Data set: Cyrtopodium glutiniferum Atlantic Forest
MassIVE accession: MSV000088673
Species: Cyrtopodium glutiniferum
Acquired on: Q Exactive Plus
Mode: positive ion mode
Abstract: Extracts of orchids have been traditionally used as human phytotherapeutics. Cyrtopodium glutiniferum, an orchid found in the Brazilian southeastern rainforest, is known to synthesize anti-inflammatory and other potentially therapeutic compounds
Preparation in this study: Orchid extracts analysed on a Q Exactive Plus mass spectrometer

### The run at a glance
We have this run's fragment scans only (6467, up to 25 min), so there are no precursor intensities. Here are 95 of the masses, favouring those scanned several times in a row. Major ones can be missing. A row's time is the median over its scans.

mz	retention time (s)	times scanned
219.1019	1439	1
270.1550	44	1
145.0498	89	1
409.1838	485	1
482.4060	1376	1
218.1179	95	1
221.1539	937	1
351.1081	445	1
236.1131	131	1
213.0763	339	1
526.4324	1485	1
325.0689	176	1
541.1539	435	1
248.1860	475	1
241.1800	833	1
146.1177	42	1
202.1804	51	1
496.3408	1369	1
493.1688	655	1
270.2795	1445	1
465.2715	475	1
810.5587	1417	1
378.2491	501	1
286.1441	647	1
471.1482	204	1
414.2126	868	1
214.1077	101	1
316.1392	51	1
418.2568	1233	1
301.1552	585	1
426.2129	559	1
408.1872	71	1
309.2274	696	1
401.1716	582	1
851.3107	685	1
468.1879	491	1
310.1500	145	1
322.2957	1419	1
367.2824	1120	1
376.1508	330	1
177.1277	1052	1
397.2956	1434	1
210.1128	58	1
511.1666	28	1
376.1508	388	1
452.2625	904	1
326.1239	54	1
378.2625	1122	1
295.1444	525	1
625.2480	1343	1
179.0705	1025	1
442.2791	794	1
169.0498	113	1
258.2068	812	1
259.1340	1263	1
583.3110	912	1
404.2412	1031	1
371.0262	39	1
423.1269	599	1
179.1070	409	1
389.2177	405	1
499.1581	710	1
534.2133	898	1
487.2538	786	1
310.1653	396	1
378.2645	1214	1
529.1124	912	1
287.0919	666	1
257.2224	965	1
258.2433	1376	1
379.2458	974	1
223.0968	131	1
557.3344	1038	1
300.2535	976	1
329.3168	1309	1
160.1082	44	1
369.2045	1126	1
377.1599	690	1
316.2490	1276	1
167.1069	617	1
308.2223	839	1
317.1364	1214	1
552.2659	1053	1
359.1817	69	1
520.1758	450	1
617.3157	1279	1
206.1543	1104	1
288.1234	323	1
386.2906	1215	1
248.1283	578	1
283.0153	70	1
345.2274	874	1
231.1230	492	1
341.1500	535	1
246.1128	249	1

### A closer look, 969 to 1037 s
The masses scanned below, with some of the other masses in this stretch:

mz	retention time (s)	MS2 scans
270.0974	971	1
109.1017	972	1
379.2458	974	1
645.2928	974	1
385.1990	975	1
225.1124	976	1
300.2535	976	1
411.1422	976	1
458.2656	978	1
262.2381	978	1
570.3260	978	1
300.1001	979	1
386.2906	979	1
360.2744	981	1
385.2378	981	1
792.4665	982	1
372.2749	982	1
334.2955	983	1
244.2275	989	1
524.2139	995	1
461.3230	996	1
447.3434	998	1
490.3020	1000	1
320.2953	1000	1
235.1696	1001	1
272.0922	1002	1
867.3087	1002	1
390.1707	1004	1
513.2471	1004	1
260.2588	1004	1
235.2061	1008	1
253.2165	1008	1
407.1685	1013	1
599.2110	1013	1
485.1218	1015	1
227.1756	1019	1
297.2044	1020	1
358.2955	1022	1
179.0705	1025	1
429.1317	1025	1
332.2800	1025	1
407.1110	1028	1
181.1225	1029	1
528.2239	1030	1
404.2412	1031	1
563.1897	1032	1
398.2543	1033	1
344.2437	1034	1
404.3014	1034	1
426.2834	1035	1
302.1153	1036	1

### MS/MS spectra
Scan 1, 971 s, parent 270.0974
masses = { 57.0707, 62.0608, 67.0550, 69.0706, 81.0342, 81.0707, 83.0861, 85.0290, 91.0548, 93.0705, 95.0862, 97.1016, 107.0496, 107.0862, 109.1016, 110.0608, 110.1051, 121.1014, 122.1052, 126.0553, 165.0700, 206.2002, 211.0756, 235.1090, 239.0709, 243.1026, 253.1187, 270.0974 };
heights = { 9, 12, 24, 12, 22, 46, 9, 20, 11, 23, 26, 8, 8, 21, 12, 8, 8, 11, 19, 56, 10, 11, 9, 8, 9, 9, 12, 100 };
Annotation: Formula only (level 4): C12H15NO6, [M+H]+.
Annotated peaks:
270.0974 = C12H16NO6+ precursor
126.0553 = C6H8NO2+
121.1014 = C9H13+
110.0608 = C6H8NO+
109.1016 = C8H13+
107.0862 = C8H11+
107.0496 = C7H7O+
97.1016 = C7H13+
95.0862 = C7H11+
93.0705 = C7H9+
91.0548 = C7H7+
85.0290 = C4H5O2+
83.0861 = C6H11+
81.0707 = C6H9+
81.0342 = C5H5O+
69.0706 = C5H9+
67.0550 = C5H7+
62.0608 = C2H8NO+
57.0707 = C4H9+

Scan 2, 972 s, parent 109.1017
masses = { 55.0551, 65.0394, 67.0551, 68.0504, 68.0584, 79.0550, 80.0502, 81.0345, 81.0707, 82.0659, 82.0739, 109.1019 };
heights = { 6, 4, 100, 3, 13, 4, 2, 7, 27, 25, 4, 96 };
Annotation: The ion is C8H13+. Confidence 1.00.
Annotated peaks:
109.1019 = C8H13+ precursor
81.0707 = C6H9+
79.0550 = C6H7+
67.0551 = C5H7+
55.0551 = C4H7+

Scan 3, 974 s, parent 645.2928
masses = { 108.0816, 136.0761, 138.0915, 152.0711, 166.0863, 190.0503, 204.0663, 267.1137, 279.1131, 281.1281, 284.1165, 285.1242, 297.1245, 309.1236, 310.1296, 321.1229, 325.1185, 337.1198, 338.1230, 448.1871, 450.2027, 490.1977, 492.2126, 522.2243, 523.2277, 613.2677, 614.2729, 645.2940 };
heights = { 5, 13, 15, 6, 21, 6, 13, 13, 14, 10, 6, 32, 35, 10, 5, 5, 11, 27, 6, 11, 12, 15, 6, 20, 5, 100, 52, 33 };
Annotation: Ion C35H41N4O8+, likely [M+H]+ of C35H40N4O8; structure open. Confidence 0.98.
Annotated peaks:
645.2940 = C35H41N4O8+ precursor
613.2677 = C34H37N4O7+
450.2027 = C22H30N2O8+•
448.1871 = C22H28N2O8+•
337.1198 = C19H17N2O4+
310.1296 = C15H20NO6+
297.1245 = C17H17N2O3+
285.1242 = C16H17N2O3+
281.1281 = C14H19NO5+•
267.1137 = C16H15N2O2+
204.0663 = C11H10NO3+
190.0503 = C10H8NO3+
166.0863 = C9H12NO2+
152.0711 = C8H10NO2+
138.0915 = C8H12NO+
136.0761 = C8H10NO+
108.0816 = C7H10N+

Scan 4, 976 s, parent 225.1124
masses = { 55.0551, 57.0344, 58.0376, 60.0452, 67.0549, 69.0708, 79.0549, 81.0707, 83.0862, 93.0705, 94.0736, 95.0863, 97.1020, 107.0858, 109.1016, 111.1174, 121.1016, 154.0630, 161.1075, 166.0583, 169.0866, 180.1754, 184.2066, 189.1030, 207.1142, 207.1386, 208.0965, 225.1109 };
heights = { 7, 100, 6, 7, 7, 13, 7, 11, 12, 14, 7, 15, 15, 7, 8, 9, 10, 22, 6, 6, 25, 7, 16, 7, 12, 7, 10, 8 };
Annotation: Ion C12H17O4+, likely [M+H]+ of C12H16O4; structure open. Confidence 0.99.
Annotated peaks:
225.1109 = C12H17O4+ precursor
169.0866 = C9H13O3+
154.0630 = C8H10O3+•
121.1016 = C9H13+
111.1174 = C8H15+
109.1016 = C8H13+
107.0858 = C8H11+
97.1020 = C7H13+
95.0863 = C7H11+
93.0705 = C7H9+
83.0862 = C6H11+
81.0707 = C6H9+
79.0549 = C6H7+
69.0708 = C5H9+
67.0549 = C5H7+
57.0344 = C3H5O+
55.0551 = C4H7+

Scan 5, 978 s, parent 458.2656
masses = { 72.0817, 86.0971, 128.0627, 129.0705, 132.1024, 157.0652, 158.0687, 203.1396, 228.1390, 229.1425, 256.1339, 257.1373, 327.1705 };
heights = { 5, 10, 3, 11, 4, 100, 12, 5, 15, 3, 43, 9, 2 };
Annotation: Ion C25H36N3O5+, likely [M+H]+ of C25H35N3O5; structure open. Confidence 0.78.
Annotated peaks:
256.1339 = C16H18NO2+
228.1390 = C15H18NO+
203.1396 = C9H19N2O3+
157.0652 = C11H9O+
132.1024 = C6H14NO2+
129.0705 = C10H9+
86.0971 = C5H12N+
72.0817 = C4H10N+

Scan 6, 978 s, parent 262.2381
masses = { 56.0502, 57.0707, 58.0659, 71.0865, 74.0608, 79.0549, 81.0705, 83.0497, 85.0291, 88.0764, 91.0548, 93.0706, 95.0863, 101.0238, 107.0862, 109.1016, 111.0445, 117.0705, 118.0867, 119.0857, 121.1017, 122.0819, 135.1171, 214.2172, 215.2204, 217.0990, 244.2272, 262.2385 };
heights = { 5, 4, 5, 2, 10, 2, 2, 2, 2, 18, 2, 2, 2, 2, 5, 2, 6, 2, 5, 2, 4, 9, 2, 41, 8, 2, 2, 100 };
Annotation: The ion is C14H32NO3+. Confidence 0.98.
Annotated peaks:
262.2385 = C14H32NO3+ precursor
214.2172 = C13H28NO+
122.0819 = C4H12NO3+
121.1017 = C9H13+
119.0857 = C9H11+
118.0867 = C5H12NO2+
109.1016 = C8H13+
107.0862 = C8H11+
95.0863 = C7H11+
93.0706 = C7H9+
91.0548 = C7H7+
88.0764 = C4H10NO+
85.0291 = C4H5O2+
83.0497 = C5H7O+
81.0705 = C6H9+
79.0549 = C6H7+
74.0608 = C3H8NO+
71.0865 = C5H11+
58.0659 = C3H8N+
57.0707 = C4H9+
56.0502 = C3H6N+

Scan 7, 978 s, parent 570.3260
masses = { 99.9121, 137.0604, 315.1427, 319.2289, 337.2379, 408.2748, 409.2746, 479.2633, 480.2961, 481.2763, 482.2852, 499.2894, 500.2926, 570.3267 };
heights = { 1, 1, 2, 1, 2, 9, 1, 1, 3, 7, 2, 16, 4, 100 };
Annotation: Ion C27H49NNaO10+, likely [M+Na]+ of C27H49NO10; structure open. Confidence 0.97.
Annotated peaks:
570.3267 = C27H49NNaO10+ precursor
499.2894 = C24H44NaO9+
480.2961 = C24H43NNaO7+
479.2633 = C24H40NaO8+
408.2748 = C21H39NNaO5+
319.2289 = C20H31O3+
315.1427 = C13H24NaO7+
137.0604 = C8H9O2+

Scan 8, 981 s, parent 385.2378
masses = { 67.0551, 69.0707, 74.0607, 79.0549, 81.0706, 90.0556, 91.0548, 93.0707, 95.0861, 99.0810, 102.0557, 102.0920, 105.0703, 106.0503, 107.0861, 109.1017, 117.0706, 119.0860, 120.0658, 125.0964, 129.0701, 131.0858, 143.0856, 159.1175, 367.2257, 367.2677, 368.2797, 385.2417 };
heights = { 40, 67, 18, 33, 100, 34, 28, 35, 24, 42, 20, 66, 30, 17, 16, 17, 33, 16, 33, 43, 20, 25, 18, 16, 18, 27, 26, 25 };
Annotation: The ion is C24H33O4+. Confidence 0.93.
Annotated peaks:
385.2417 = C24H33O4+ precursor
159.1175 = C12H15+
143.0856 = C11H11+
131.0858 = C10H11+
129.0701 = C10H9+
125.0964 = C8H13O+
119.0860 = C9H11+
117.0706 = C9H9+
109.1017 = C8H13+
107.0861 = C8H11+
105.0703 = C8H9+
99.0810 = C6H11O+
95.0861 = C7H11+
93.0707 = C7H9+
91.0548 = C7H7+
81.0706 = C6H9+
79.0549 = C6H7+
69.0707 = C5H9+
67.0551 = C5H7+

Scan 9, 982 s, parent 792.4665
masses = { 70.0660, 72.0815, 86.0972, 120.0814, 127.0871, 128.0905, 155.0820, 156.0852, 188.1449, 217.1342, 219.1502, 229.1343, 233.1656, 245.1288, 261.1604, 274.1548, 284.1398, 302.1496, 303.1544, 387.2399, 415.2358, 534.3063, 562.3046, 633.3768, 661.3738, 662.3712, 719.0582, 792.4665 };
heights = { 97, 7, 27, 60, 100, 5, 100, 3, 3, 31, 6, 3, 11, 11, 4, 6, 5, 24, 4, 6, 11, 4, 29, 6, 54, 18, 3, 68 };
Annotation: Ion C42H62N7O8+, likely [M+H]+ of C42H61N7O8; structure open. Confidence 0.98.
Annotated peaks:
792.4665 = C42H62N7O8+ precursor
661.3738 = C36H49N6O6+
562.3046 = C31H40N5O5+
534.3063 = C25H40N7O6+
284.1398 = C16H18N3O2+
261.1604 = C15H21N2O2+
245.1288 = C14H17N2O2+
233.1656 = C14H21N2O+
219.1502 = C13H19N2O+
217.1342 = C13H17N2O+
155.0820 = C7H11N2O2+
127.0871 = C6H11N2O+
120.0814 = C8H10N+
86.0972 = C5H12N+
72.0815 = C4H10N+
70.0660 = C4H8N+

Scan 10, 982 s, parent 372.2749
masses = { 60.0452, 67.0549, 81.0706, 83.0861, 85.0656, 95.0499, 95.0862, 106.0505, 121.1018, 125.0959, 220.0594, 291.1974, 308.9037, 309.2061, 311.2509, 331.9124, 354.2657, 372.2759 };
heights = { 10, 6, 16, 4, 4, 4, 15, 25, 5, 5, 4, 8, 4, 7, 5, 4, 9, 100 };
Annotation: The ion is C20H38NO5+. Confidence 0.99.
Annotated peaks:
372.2759 = C20H38NO5+ precursor
354.2657 = C20H36NO4+
291.1974 = C18H27O3+
125.0959 = C8H13O+
121.1018 = C9H13+
106.0505 = C3H8NO3+
95.0862 = C7H11+
95.0499 = C6H7O+
85.0656 = C5H9O+
83.0861 = C6H11+
81.0706 = C6H9+
67.0549 = C5H7+
60.0452 = C2H6NO+

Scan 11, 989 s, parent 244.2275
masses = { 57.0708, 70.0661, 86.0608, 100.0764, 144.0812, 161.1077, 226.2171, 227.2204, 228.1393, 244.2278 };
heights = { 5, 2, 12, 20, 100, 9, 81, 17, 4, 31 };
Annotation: Ion C14H30NO2+, likely [M+H]+ of C14H29NO2; structure open.

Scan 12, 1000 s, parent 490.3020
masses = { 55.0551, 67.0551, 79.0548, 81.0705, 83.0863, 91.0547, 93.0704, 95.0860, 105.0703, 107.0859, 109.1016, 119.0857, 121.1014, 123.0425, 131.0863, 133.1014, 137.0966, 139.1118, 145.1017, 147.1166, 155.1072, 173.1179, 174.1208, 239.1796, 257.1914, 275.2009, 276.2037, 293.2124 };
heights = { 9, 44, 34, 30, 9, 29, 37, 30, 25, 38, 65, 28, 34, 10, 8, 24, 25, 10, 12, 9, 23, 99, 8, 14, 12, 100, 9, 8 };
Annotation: Best ion formula, uncertain: C24H44NO9+. Confidence 0.64.
Annotated peaks:
293.2124 = C18H29O3+
257.1914 = C18H25O+
239.1796 = C18H23+
173.1179 = C9H17O3+
155.1072 = C9H15O2+
147.1166 = C11H15+
145.1017 = C11H13+
139.1118 = C9H15O+
137.0966 = C9H13O+
133.1014 = C10H13+
131.0863 = C10H11+
121.1014 = C9H13+
119.0857 = C9H11+
109.1016 = C8H13+
107.0859 = C8H11+
105.0703 = C8H9+
95.0860 = C7H11+
93.0704 = C7H9+
91.0547 = C7H7+
83.0863 = C6H11+
81.0705 = C6H9+
79.0548 = C6H7+
67.0551 = C5H7+
55.0551 = C4H7+

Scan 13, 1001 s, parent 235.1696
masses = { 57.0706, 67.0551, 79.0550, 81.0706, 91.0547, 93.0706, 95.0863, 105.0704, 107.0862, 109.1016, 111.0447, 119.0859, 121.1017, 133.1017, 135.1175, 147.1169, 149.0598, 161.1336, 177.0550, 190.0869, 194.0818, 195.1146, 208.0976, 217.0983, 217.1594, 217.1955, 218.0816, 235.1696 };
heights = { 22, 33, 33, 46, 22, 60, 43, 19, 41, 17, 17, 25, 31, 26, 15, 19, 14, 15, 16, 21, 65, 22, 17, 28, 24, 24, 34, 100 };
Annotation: The ion is C15H23O2+. Confidence 1.00.
Annotated peaks:
235.1696 = C15H23O2+ precursor
217.1594 = C15H21O+
161.1336 = C12H17+
149.0598 = C9H9O2+
147.1169 = C11H15+
135.1175 = C10H15+
133.1017 = C10H13+
121.1017 = C9H13+
119.0859 = C9H11+
111.0447 = C6H7O2+
109.1016 = C8H13+
107.0862 = C8H11+
105.0704 = C8H9+
95.0863 = C7H11+
93.0706 = C7H9+
91.0547 = C7H7+
81.0706 = C6H9+
79.0550 = C6H7+
67.0551 = C5H7+
57.0706 = C4H9+

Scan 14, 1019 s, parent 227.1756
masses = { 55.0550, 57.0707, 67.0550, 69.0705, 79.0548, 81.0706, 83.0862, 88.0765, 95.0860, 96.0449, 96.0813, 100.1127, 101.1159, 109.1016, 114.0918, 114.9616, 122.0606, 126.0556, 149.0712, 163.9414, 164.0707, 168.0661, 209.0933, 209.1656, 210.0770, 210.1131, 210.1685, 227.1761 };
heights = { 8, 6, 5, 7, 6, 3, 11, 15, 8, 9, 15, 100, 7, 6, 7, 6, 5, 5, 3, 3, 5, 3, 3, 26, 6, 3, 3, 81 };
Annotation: The ion is C12H23N2O2+. This scan alone may not settle the call. Confidence 0.94.
Annotated peaks:
227.1761 = C12H23N2O2+ precursor
209.1656 = C12H21N2O+
126.0556 = C6H8NO2+
122.0606 = C7H8NO+
114.0918 = C6H12NO+
109.1016 = C8H13+
100.1127 = C6H14N+
96.0813 = C6H10N+
96.0449 = C5H6NO+
95.0860 = C7H11+
88.0765 = C4H10NO+
83.0862 = C6H11+
79.0548 = C6H7+
69.0705 = C5H9+
67.0550 = C5H7+
57.0707 = C4H9+
55.0550 = C4H7+

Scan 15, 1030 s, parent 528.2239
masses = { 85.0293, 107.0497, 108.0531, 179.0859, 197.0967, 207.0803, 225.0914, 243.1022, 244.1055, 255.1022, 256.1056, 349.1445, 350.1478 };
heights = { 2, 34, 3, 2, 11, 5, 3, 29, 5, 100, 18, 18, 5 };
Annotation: Ion C28H34NO9+, likely [M+NH4]+ of C28H30O9; structure open. Confidence 0.99.
Annotated peaks:
349.1445 = C22H21O4+
255.1022 = C16H15O3+
243.1022 = C15H15O3+
197.0967 = C14H13O+
107.0497 = C7H7O+

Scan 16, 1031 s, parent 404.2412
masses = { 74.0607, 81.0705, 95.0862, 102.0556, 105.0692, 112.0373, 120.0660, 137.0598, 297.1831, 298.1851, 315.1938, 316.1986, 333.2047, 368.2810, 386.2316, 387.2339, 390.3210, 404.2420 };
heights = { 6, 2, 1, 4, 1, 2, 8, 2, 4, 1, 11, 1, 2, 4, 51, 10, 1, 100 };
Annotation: Ion C21H35NNaO5+, likely [M+Na]+ of C21H35NO5; structure open. Confidence 0.99.
Annotated peaks:
404.2420 = C21H35NNaO5+ precursor
386.2316 = C21H33NNaO4+
315.1938 = C18H28NaO3+
297.1831 = C18H26NaO2+
120.0660 = C4H10NO3+
102.0556 = C4H8NO2+
74.0607 = C3H8NO+

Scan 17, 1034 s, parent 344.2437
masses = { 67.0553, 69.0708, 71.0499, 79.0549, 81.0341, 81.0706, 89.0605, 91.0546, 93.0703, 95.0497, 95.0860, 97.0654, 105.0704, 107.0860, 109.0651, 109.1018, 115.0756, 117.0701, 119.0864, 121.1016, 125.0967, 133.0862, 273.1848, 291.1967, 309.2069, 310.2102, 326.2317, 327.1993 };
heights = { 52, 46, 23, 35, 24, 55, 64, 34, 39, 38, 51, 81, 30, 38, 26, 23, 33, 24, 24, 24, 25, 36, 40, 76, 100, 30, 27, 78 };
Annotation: Ion C18H34NO5+, likely [M+NH4]+ of C18H30O5; structure open. Confidence 0.91.
Annotated peaks:
309.2069 = C18H29O4+
291.1967 = C18H27O3+
125.0967 = C8H13O+
121.1016 = C9H13+
119.0864 = C9H11+
117.0701 = C9H9+
115.0756 = C6H11O2+
109.1018 = C8H13+
109.0651 = C7H9O+
107.0860 = C8H11+
105.0704 = C8H9+
97.0654 = C6H9O+
95.0860 = C7H11+
95.0497 = C6H7O+
93.0703 = C7H9+
91.0546 = C7H7+
81.0706 = C6H9+
81.0341 = C5H5O+
79.0549 = C6H7+
71.0499 = C4H7O+
69.0708 = C5H9+
67.0553 = C5H7+

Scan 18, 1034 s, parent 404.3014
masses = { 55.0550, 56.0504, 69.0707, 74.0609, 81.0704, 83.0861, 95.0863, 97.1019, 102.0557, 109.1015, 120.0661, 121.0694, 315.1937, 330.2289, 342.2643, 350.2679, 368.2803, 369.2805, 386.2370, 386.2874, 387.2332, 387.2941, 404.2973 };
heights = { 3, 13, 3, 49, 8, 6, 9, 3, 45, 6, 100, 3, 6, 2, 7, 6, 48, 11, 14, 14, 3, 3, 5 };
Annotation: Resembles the [M+H]+ spectrum of 3-hydroxytetradecanoyl homoserine (CCCCCCCCCCCC(O)CC(=O)NC(CCO)C(=O)O, m/z 346.2588); the precursor differs by +C3H6O. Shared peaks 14, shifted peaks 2. Likely C21H41NO6, observed as [M+H]+. The formula is firmer than the structure.
Annotated peaks:
368.2803 = C21H38NO4+
120.0661 = C4H10NO3+
109.1015 = C8H13+
102.0557 = C4H8NO2+
97.1019 = C7H13+
95.0863 = C7H11+
83.0861 = C6H11+
81.0704 = C6H9+
74.0609 = C3H8NO+
69.0707 = C5H9+
56.0504 = C3H6N+
55.0550 = C4H7+

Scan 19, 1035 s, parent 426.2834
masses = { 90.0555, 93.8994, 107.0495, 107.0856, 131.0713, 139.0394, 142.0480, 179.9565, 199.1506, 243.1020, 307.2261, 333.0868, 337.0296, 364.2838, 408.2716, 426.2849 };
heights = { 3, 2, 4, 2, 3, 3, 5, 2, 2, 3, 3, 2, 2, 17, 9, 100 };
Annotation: Appears at about the same time as scan 18, and the two masses fit one molecule, C21H41NO6, as [M+H]+ there and [M+Na]+ here. The ion is then C21H41NNaO6+.
Annotated peaks:
426.2849 = C21H41NNaO6+ precursor
364.2838 = C20H39NNaO3+
307.2261 = C17H32NaO3+
142.0480 = C4H9NNaO3+
139.0394 = C7H7O3+
131.0713 = C6H11O3+
107.0856 = C8H11+
107.0495 = C7H7O+
90.0555 = C3H8NO2+

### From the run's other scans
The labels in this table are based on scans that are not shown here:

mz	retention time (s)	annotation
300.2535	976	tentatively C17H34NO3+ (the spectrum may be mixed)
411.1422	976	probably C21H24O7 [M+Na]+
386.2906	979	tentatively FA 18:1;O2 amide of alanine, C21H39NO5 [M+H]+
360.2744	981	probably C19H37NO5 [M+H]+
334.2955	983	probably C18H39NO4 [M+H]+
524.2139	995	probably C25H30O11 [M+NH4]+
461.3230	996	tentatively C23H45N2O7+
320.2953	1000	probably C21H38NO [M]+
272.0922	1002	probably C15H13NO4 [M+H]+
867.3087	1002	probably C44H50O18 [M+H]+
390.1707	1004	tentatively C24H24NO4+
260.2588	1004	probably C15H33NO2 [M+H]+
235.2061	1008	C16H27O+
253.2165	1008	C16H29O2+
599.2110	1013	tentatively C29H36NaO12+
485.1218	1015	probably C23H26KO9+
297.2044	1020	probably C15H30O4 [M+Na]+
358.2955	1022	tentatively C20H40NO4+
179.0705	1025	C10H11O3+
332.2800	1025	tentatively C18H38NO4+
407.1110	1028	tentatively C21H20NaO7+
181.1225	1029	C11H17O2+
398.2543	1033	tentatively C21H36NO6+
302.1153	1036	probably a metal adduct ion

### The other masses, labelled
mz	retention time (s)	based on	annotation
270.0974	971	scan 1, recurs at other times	probably C12H15NO6 [M+H]+ (perhaps background, or a peak's tail)
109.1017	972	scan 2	C8H13+
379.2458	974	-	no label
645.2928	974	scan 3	probably C35H40N4O8 [M+H]+
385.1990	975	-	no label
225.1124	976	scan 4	probably C12H16O4 [M+H]+
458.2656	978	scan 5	probably C25H35N3O5 [M+H]+
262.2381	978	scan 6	C14H32NO3+
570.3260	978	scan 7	probably C27H49NO10 [M+Na]+
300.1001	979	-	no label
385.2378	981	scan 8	C24H33O4+
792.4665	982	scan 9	probably C42H61N7O8 [M+H]+
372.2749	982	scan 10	C20H38NO5+
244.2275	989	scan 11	probably C14H29NO2 [M+H]+
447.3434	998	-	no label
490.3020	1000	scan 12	tentatively C24H44NO9+
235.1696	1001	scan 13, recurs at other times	C15H23O2+ (perhaps background, or a peak's tail)
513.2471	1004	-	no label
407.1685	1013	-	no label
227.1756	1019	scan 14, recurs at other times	probably C12H23N2O2+ (perhaps background, or a peak's tail)
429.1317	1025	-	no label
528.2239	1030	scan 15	probably C28H30O9 [M+NH4]+
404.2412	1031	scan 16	probably C21H35NO5 [M+Na]+
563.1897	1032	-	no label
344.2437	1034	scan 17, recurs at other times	probably C18H30O5 [M+NH4]+ (perhaps background, or a peak's tail)
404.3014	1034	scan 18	probably C21H41NO6 [M+H]+
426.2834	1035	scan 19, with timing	probably [M+Na]+ of the molecule that gives 404.3014 (C21H41NO6)

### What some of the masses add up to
- At 1034 s, 2 masses probably come from one molecule, C21H41NO6: 404.3014 [M+H]+ and 426.2834 [M+Na]+.